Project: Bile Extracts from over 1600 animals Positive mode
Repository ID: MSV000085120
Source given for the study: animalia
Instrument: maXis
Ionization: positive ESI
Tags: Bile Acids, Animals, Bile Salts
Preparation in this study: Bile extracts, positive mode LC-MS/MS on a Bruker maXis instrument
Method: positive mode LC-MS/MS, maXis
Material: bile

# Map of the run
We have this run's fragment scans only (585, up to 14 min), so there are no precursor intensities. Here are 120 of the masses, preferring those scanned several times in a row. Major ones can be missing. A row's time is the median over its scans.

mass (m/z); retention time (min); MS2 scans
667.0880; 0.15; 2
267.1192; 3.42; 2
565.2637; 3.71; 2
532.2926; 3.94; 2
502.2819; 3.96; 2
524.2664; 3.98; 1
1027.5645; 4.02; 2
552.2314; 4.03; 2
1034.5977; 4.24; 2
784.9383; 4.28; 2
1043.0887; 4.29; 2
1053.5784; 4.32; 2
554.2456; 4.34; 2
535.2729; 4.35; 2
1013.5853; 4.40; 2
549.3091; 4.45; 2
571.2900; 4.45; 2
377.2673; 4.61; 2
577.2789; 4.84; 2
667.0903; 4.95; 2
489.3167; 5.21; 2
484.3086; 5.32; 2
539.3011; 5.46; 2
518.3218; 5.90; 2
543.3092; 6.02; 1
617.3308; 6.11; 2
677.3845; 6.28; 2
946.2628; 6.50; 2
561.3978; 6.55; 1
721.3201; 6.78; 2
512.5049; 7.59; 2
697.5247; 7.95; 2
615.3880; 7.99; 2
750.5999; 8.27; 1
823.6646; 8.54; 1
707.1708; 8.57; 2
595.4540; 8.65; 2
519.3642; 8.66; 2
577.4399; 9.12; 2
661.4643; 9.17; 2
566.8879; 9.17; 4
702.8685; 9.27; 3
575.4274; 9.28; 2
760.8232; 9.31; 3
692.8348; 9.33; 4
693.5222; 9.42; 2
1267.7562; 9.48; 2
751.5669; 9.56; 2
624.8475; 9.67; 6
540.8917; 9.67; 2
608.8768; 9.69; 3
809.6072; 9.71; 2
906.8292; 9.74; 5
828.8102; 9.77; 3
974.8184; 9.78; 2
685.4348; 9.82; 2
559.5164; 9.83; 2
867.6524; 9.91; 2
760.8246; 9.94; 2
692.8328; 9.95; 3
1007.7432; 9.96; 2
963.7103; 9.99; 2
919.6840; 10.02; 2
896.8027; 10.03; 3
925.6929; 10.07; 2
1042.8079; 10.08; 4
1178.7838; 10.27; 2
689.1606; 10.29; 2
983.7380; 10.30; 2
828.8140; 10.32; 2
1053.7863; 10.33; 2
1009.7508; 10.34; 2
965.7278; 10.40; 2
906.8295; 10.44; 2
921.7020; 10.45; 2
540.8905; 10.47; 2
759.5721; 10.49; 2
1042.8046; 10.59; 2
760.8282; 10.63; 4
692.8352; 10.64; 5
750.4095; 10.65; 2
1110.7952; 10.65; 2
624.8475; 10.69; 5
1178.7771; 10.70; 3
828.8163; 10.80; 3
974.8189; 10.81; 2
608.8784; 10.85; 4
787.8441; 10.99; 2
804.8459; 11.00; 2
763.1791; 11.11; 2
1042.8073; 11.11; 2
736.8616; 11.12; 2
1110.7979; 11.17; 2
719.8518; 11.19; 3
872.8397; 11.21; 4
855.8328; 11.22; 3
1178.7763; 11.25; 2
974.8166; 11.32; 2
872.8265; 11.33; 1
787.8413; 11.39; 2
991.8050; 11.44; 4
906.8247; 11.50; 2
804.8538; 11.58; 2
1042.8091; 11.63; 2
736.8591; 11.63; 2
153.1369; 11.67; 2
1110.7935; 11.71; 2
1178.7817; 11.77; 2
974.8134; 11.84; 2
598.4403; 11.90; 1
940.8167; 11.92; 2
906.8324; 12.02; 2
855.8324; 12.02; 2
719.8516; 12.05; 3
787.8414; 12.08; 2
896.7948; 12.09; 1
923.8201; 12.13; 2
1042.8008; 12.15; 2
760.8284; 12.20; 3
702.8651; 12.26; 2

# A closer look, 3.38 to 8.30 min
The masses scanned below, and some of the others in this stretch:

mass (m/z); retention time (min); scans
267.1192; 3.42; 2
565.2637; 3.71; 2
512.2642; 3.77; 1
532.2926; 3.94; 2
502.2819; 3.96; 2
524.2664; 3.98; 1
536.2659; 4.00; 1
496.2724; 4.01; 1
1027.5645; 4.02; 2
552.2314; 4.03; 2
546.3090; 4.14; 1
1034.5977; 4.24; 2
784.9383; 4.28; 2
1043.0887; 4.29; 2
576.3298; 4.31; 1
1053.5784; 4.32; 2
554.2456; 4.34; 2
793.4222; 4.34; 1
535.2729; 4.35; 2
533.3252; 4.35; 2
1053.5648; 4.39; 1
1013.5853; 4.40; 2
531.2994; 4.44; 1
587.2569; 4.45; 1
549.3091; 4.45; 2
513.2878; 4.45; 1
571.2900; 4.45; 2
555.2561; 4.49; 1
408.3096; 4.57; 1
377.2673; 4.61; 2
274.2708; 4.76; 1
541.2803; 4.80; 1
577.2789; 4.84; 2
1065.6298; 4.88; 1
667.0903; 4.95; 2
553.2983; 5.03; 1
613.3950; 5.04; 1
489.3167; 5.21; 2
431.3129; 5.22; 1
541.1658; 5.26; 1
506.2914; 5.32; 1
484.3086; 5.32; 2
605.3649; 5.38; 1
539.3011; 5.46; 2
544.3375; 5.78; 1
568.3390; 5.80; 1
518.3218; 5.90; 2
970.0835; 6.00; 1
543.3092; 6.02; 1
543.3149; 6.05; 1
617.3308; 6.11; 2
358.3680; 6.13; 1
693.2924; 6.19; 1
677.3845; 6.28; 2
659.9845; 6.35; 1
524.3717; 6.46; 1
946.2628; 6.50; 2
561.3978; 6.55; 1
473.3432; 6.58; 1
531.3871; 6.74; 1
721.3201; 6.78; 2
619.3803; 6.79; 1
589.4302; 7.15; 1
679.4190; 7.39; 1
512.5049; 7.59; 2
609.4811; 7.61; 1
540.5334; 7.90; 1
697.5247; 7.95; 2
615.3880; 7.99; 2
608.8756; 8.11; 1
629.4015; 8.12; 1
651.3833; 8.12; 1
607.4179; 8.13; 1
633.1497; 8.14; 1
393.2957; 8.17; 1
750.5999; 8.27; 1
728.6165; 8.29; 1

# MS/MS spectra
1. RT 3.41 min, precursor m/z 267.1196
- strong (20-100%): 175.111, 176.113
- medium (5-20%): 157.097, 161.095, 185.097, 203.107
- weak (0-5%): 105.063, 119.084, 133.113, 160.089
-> C14H19O5+; most likely C14H18O5 as [M+H]+. No structure assigned. A better scan would help confirm this. Confidence 0.74.
Assigned peaks: m/z 161.095 C11H13O+ | m/z 175.111 C12H15O+ | m/z 185.097 C13H13O+ | m/z 203.107 C13H15O2+

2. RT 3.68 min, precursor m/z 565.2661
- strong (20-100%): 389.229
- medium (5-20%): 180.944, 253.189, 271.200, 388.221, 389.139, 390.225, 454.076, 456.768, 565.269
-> The ion is C27H42NaO11+. A better scan would help confirm this. Confidence 0.95.
Assigned peaks: m/z 389.139 C15H26NaO10+ | m/z 389.229 C21H34NaO5+

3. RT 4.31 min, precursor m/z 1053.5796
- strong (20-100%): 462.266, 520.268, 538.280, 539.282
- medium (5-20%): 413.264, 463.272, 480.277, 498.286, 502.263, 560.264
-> The ion is C52H90N2NaO14S2+. Much of the strong signal is not assigned to this ion.

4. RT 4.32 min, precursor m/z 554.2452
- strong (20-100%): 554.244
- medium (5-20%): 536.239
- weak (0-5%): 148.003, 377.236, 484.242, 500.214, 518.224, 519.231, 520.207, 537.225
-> Best ion formula, uncertain: C29H36N3O8+. A better scan would help confirm this. Confidence 0.74.
Assigned peaks: m/z 484.242 C26H34N3O6+ | m/z 518.224 C29H32N3O6+ | m/z 520.207 C28H30N3O7+ | m/z 536.239 C29H34N3O7+ | m/z 537.225 C29H33N2O8+ | m/z 554.244 C29H36N3O8+ precursor

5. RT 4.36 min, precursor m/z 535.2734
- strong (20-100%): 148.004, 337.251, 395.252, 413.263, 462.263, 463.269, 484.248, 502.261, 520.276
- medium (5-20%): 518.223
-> Best ion formula, uncertain: C27H44NaO7S+. Another ion of the same compound would help confirm this. Confidence 0.70.
Assigned peaks: m/z 395.252 C24H36NaO3+ | m/z 413.263 C24H38NaO4+

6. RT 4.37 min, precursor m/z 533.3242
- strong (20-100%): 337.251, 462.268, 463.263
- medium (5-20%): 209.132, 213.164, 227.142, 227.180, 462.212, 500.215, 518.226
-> [M+NH4]+ of C26H45NO7S: Taurocholic acid, CC(CCC(=O)NCCS(=O)(=O)O)C1CCC2C3C(O)CC4CC(O)CCC4(C)C3CC(O)C12C, or an isomer much like it. Confidence 0.97. Class: Steroids and steroid derivatives.
Possible structures for C26H45NO7S [M+NH4]+ (probability): Taurocholic acid, CC(CCC(=O)NCCS(=O)(=O)O)C1CCC2C3C(O)CC4CC(O)CCC4(C)C3CC(O)C12C: 0.48 | CC(CCC(=O)NCCS(=O)(=O)O)C1CCC2C3(O)CCC4CC(O)CCC4(C)C3CC(O)C12C: 0.10 | CC1CC(O)CC2CC(O)C3C(CC(O)C4(C)C(C(C)CCC(=O)NCCS(=O)(=O)O)CCC34)C12: 0.08 | CC(CCC(=O)NCCS(=O)(=O)O)C1CCC2C3CC(O)C4CC(O)CCC4(C)C3CC(O)C12C: 0.06 | not listed: 0.28
Assigned peaks: m/z 213.164 C16H21+ | m/z 227.142 C16H19O+ | m/z 227.180 C17H23+ | m/z 462.268 C26H40NO4S+ | m/z 463.263 C25H39N2O4S+

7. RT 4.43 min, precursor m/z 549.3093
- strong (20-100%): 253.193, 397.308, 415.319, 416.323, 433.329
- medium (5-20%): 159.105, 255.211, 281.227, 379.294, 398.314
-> The ion is C27H49O9S+. A better scan would help confirm this. Much of the strong signal is not assigned to this ion.

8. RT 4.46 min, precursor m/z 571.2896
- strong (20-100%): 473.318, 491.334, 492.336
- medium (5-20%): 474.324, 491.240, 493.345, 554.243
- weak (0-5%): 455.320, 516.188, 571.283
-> Best ion formula, uncertain: C27H48NaO9S+. A better scan would help confirm this. Confidence 0.78.
Possible structures for C27H48O9S [M+Na]+ (probability): 5beta-scymnol sulfate, CC(CCC(O)C(CO)COS(=O)(=O)O)C1CCC2C3C(O)CC4CC(O)CCC4(C)C3CC(O)C12C: 0.15 | CC(CO)CCCC(C)C1C(O)C(OS(=O)(=O)O)C2C3CC(O)C4(O)CC(O)CCC4(C)C3CCC12C: 0.03 | not listed: 0.82
Assigned peaks: m/z 491.334 C27H48NaO6+

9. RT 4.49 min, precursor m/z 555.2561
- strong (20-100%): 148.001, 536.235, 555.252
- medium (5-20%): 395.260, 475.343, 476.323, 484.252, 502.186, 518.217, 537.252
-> Formula candidates: C31H39O9+, score 0.30.

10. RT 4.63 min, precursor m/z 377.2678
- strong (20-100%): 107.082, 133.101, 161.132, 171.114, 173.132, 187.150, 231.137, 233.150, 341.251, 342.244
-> The ion is C23H37O4+. A better scan would help confirm this.

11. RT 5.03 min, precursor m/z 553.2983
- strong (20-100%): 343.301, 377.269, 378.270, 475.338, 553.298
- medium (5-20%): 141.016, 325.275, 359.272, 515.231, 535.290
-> C27H47NNaO7S+; most likely C27H47NO7S as [M+Na]+. No structure assigned. What was isolated is the M+1 isotope of that ion. Confidence 0.76.

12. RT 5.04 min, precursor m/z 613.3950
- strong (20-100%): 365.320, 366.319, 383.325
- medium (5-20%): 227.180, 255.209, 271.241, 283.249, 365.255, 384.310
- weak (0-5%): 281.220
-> The ion is C33H57O10+. A better scan would help confirm this. Much of the strong signal is not assigned to this ion.

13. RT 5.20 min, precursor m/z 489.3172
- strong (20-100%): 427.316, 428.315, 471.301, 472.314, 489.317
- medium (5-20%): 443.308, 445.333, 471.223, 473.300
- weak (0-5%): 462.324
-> C27H46NaO6+; most likely C27H46O6 as [M+Na]+. No structure assigned. Confidence 0.89. Class: Steroids and steroid derivatives. A better scan would help confirm this.
Assigned peaks: m/z 427.316 C26H44NaO3+ | m/z 443.308 C26H44NaO4+ | m/z 489.317 C27H46NaO6+ precursor

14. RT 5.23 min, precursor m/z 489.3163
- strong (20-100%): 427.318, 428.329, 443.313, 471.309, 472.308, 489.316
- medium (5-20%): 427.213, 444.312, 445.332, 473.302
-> C27H46NaO6+; most likely C27H46O6 as [M+Na]+. No structure assigned. Confidence 0.94. Class: Steroids and steroid derivatives.
Possible structures for C27H46O6 [M+Na]+ (probability): CC(CCC(O)C(C)C(=O)O)C1CCC2C3C(O)CC4CC(O)CCC4(C)C3CC(O)C12C: 0.07 | CC(CCCC(C)(O)C(=O)O)C1CCC2C3C(O)CC4CC(O)CCC4(C)C3CC(O)C12C: 0.05 | not listed: 0.88
Assigned peaks: m/z 427.318 C26H44NaO3+ | m/z 443.313 C26H44NaO4+ | m/z 445.332 C26H46NaO4+ | m/z 471.309 C27H44NaO5+ | m/z 489.316 C27H46NaO6+ precursor

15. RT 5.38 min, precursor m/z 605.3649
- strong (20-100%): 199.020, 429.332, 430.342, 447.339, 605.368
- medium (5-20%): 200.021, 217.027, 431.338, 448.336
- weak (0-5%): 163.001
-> C32H54NaO9+; most likely C32H54O9 as [M+Na]+. No structure assigned. Another ion of the same compound would help confirm this. Confidence 0.87.
Assigned peaks: m/z 163.001 C6H4NaO4+ | m/z 199.020 C6H8NaO6+ | m/z 429.332 C26H46NaO3+ | m/z 605.368 C32H54NaO9+ precursor

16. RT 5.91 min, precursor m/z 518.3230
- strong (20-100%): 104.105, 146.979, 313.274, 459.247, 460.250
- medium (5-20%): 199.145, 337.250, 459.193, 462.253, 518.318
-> Probably LPC 16:0, C24H50NO7P, as [M+Na]+. Confidence 0.87.
Assigned peaks: m/z 104.105 C5H14NO+ | m/z 313.274 C19H37O3+ | m/z 459.247 C21H41NaO7P+ | m/z 518.318 C24H50NNaO7P+ precursor

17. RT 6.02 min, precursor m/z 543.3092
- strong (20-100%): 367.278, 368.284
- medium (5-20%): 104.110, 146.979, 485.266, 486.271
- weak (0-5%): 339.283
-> Precursor loses C6H8O6 to 367.278. Formula candidates: C27H47N2O7S+, score 0.17.

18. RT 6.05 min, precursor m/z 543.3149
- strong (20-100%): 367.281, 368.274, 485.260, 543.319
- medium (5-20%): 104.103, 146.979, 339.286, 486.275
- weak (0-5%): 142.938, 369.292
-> Best ion formula, uncertain: C25H49N2NaO7P+. Another ion of the same compound would help confirm this. Confidence 0.54.
Assigned peaks: m/z 485.260 C23H43NaO7P+ | m/z 543.319 C25H49N2NaO7P+ precursor

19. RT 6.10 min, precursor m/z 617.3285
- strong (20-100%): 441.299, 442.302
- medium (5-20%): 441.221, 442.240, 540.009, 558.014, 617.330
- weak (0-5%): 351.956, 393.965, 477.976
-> Best ion formula, uncertain: C27H54O13P+. Another ion of the same compound would help confirm this. Confidence 0.69.
Assigned peaks: m/z 441.221 C19H38O9P+ | m/z 441.299 C21H46O7P+ | m/z 617.330 C27H54O13P+ precursor

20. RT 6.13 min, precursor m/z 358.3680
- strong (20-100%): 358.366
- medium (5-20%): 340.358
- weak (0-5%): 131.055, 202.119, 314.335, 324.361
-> Best ion formula, uncertain: C22H48NO2+.

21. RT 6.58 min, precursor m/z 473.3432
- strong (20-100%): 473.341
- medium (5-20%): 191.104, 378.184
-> Best ion formula, uncertain: C30H47O4+. What was isolated is the M+2 isotope of that ion.

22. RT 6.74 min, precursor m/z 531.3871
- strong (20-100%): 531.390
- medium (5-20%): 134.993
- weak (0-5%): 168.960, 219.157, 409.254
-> Best ion formula, uncertain: C27H56NaO8+. Another ion of the same compound would help confirm this. Confidence 0.71.
Assigned peaks: m/z 134.993 C3H3O6+ | m/z 219.157 C11H23O4+ | m/z 531.390 C27H56NaO8+ precursor

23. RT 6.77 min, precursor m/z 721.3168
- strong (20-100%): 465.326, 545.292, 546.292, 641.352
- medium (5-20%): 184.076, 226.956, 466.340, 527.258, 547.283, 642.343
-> Unassigned.

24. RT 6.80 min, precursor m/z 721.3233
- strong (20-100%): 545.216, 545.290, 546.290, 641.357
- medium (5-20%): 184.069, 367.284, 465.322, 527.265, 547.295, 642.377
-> Precursor loses HPO3 to 641.357, C6H8O6 to 545.290.

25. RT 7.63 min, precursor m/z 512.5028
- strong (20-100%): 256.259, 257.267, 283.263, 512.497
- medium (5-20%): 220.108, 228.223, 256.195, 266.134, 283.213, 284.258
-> The ion is C32H66NO3+. A better scan would help confirm this. Much of the strong signal is not assigned to this ion.

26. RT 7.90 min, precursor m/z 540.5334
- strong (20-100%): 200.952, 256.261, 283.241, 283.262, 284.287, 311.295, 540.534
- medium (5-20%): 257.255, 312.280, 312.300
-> Best ion formula, uncertain: C34H70NO3+. A better scan would help confirm this. Confidence 0.76.
Assigned peaks: m/z 256.261 C16H34NO+ | m/z 283.262 C18H35O2+ | m/z 311.295 C20H39O2+ | m/z 540.534 C34H70NO3+ precursor

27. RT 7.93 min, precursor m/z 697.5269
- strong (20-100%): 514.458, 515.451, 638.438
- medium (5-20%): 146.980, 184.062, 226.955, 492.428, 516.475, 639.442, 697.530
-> Probably SM 32:1;O2, C37H75N2O6P, as [M+Na]+. A better scan would help confirm this. Confidence 0.89.
Assigned peaks: m/z 515.451 C31H60N2NaO2+ | m/z 697.530 C37H75N2NaO6P+ precursor

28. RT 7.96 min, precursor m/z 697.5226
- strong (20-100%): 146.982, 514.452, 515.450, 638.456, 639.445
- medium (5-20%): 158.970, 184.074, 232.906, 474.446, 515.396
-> Best ion formula, uncertain: C37H75N2NaO6P+. Confidence 0.65.
Assigned peaks: m/z 146.982 C2H5NaO4P+ | m/z 638.456 C34H66NNaO6P+ | m/z 639.445 C33H65N2NaO6P+

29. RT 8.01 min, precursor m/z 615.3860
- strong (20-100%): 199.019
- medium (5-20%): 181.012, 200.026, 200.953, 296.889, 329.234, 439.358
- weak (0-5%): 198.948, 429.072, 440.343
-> Best ion formula, uncertain: C34H56NaO8+. Confidence 0.69.
Assigned peaks: m/z 181.012 C8H5O5+ | m/z 198.948 C4NaO8+ | m/z 329.234 C18H33O5+

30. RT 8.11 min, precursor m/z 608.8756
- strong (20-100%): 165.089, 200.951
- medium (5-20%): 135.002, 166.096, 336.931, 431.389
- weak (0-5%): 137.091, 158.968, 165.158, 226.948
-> Reads as inorganic or metal-containing ion. A better scan would help confirm this. Confidence 0.78.

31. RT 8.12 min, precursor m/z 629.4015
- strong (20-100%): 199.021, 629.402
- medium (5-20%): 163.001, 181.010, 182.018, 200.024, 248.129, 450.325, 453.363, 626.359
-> C35H58NaO8+; most likely C35H58O8 as [M+Na]+. No structure assigned. Confidence 0.90.
Possible structures for C35H58O8 [M+Na]+ (probability): Cc1c(C)c2c(c(C)c1OC1OC(C(=O)O)C(O)C(O)C1O)CCC(C)(CCCC(C)CCCC(C)CCCC(C)C)O2 (in silico): 0.14 | not listed: 0.86
Assigned peaks: m/z 181.010 C6H6NaO5+ | m/z 199.021 C6H8NaO6+ | m/z 629.402 C35H58NaO8+ precursor

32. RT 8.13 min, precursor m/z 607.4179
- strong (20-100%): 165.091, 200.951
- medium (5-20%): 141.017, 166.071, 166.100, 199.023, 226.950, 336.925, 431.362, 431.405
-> Appears at about the same time as scan 31, and the two masses fit one molecule, C35H58O8, as [M+Na]+ there and [M+H]+ here. The ion is then C35H59O8+.
Possible structures for C35H58O8 [M+H]+ (probability): Cc1c(C)c2c(c(C)c1OC1OC(C(=O)O)C(O)C(O)C1O)CCC(C)(CCCC(C)CCCC(C)CCCC(C)C)O2 (in silico): 0.14 | not listed: 0.86
Assigned peaks: m/z 141.017 C6H5O4+ | m/z 165.091 C10H13O2+ | m/z 199.023 C8H7O6+

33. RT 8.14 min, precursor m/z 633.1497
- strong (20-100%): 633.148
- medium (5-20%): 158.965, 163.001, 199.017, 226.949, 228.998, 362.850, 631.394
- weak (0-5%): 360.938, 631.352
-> Reads as siloxane background ion. A better scan would help confirm this. Confidence 0.93.

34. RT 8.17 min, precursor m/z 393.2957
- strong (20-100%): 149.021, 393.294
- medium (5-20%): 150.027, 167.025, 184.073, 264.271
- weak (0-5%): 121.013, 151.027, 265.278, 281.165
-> C22H42NaO4+; most likely C22H42O4 as [M+Na]+. No structure assigned. Confidence 0.79. Class: Fatty Acyls. A better scan would help confirm this.
Possible structures for C22H42O4 [M+Na]+ (probability): Dioctyl adipate, CCCCCCCCOC(=O)CCCCC(=O)OCCCCCCCC: 0.29 | Di(2-ethylhexyl) adipate, CCCCC(CC)COC(=O)CCCCC(=O)OCC(CC)CCCC: 0.08 | not listed: 0.63

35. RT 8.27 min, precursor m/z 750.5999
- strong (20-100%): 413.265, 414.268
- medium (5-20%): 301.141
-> Best ion formula, uncertain: C41H82NO10+. What was isolated is the M+2 isotope of that ion.

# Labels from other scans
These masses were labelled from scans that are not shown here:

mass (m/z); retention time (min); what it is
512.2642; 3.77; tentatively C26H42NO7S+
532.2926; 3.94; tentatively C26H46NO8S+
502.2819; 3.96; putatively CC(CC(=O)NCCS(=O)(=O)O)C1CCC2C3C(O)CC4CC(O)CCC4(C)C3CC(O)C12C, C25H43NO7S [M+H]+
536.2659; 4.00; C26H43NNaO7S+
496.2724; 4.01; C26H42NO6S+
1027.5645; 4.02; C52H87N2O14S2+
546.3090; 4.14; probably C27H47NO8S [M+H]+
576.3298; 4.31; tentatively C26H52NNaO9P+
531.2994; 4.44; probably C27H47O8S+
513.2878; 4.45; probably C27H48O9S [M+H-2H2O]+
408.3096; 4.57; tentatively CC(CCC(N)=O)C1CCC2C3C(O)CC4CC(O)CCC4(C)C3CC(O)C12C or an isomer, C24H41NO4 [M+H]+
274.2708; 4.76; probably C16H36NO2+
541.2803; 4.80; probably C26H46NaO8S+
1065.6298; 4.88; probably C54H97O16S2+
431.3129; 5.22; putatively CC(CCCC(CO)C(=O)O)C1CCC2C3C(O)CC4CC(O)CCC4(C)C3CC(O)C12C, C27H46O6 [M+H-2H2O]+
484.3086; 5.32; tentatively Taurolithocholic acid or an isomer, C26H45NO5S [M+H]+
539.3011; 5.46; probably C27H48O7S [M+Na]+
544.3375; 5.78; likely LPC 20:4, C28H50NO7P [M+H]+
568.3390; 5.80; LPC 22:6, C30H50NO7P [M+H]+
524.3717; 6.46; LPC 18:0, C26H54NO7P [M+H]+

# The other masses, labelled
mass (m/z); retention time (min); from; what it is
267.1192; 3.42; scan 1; probably C14H18O5 [M+H]+
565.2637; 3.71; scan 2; probably C27H42NaO11+
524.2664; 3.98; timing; probably [M+Na]+ of the molecule that gives 502.2819 (C25H43NO7S)
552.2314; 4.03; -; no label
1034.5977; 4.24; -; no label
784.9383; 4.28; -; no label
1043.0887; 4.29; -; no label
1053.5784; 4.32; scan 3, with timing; probably [2M+Na]+ of the molecule that gives 533.3252 (Taurocholic acid or an isomer)
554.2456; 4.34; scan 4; tentatively C29H36N3O8+
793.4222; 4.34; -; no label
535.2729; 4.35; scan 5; tentatively C27H44NaO7S+
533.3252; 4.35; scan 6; Taurocholic acid or an isomer, C26H45NO7S [M+NH4]+
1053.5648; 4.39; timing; probably [2M+Na]+ of the molecule that gives 533.3252 (Taurocholic acid or an isomer)
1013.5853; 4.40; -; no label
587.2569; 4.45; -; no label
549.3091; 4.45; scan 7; probably C27H49O9S+ (the spectrum may be mixed)
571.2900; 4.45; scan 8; tentatively C27H48NaO9S+
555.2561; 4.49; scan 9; no label
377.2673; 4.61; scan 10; probably C23H37O4+
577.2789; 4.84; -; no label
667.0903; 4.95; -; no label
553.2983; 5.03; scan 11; perhaps an isotope peak of C27H47NNaO7S+
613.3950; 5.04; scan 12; probably C33H57O10+ (the spectrum may be mixed)
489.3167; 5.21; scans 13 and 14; probably C27H46O6 [M+Na]+
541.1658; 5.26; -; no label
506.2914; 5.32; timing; probably [M+Na]+ of the molecule that gives 484.3086 (tentatively Taurolithocholic acid or an isomer)
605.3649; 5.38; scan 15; probably C32H54O9 [M+Na]+
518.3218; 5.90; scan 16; likely LPC 16:0, C24H50NO7P [M+Na]+
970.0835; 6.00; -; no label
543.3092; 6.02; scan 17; no label
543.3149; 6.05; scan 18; tentatively C25H49N2NaO7P+
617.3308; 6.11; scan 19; tentatively C27H54O13P+
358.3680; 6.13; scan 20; tentatively C22H48NO2+
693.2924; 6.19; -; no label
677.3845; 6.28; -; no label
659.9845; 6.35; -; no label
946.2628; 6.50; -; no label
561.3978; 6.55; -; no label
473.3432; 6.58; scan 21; perhaps an isotope peak of C30H47O4+
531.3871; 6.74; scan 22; tentatively C27H56NaO8+
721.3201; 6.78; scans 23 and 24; no label
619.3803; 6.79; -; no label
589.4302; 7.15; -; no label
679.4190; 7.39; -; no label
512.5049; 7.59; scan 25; probably C32H66NO3+ (the spectrum may be mixed)
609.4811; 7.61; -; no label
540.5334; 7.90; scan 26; tentatively C34H70NO3+
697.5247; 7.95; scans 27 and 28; likely SM 32:1;O2, C37H75N2O6P [M+Na]+
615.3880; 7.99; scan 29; tentatively C34H56NaO8+
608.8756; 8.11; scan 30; probably an inorganic or metal-containing ion
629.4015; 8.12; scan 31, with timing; probably [M+Na]+ of the molecule that gives 607.4179 (C35H58O8)
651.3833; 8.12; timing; probably [M+2Na-H]+ of the molecule that gives 607.4179 (C35H58O8)
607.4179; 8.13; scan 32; probably C35H58O8 [M+H]+
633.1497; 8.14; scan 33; probably a siloxane background ion
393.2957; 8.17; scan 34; probably C22H42O4 [M+Na]+
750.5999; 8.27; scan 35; perhaps an isotope peak of C41H82NO10+
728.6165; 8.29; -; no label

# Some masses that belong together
- At 3.96 min, 2 masses probably come from one molecule, putatively CC(CC(=O)NCCS(=O)(=O)O)C1CCC2C3C(O)CC4CC(O)CCC4(C)C3CC(O)C12C (C25H43NO7S): 502.2819 [M+H]+ and 524.2664 [M+Na]+.
- At 4.35 min, 3 masses probably come from one molecule, Taurocholic acid or an isomer (C26H45NO7S): 533.3252 [M+NH4]+, 1053.5648 [2M+Na]+ and 1053.5784 [2M+Na]+.
- At 5.32 min, 2 masses probably come from one molecule, tentatively Taurolithocholic acid or an isomer (C26H45NO5S): 484.3086 [M+H]+ and 506.2914 [M+Na]+.
- At 8.13 min, 3 masses probably come from one molecule, C35H58O8: 607.4179 [M+H]+, 629.4015 [M+Na]+ and 651.3833 [M+2Na-H]+.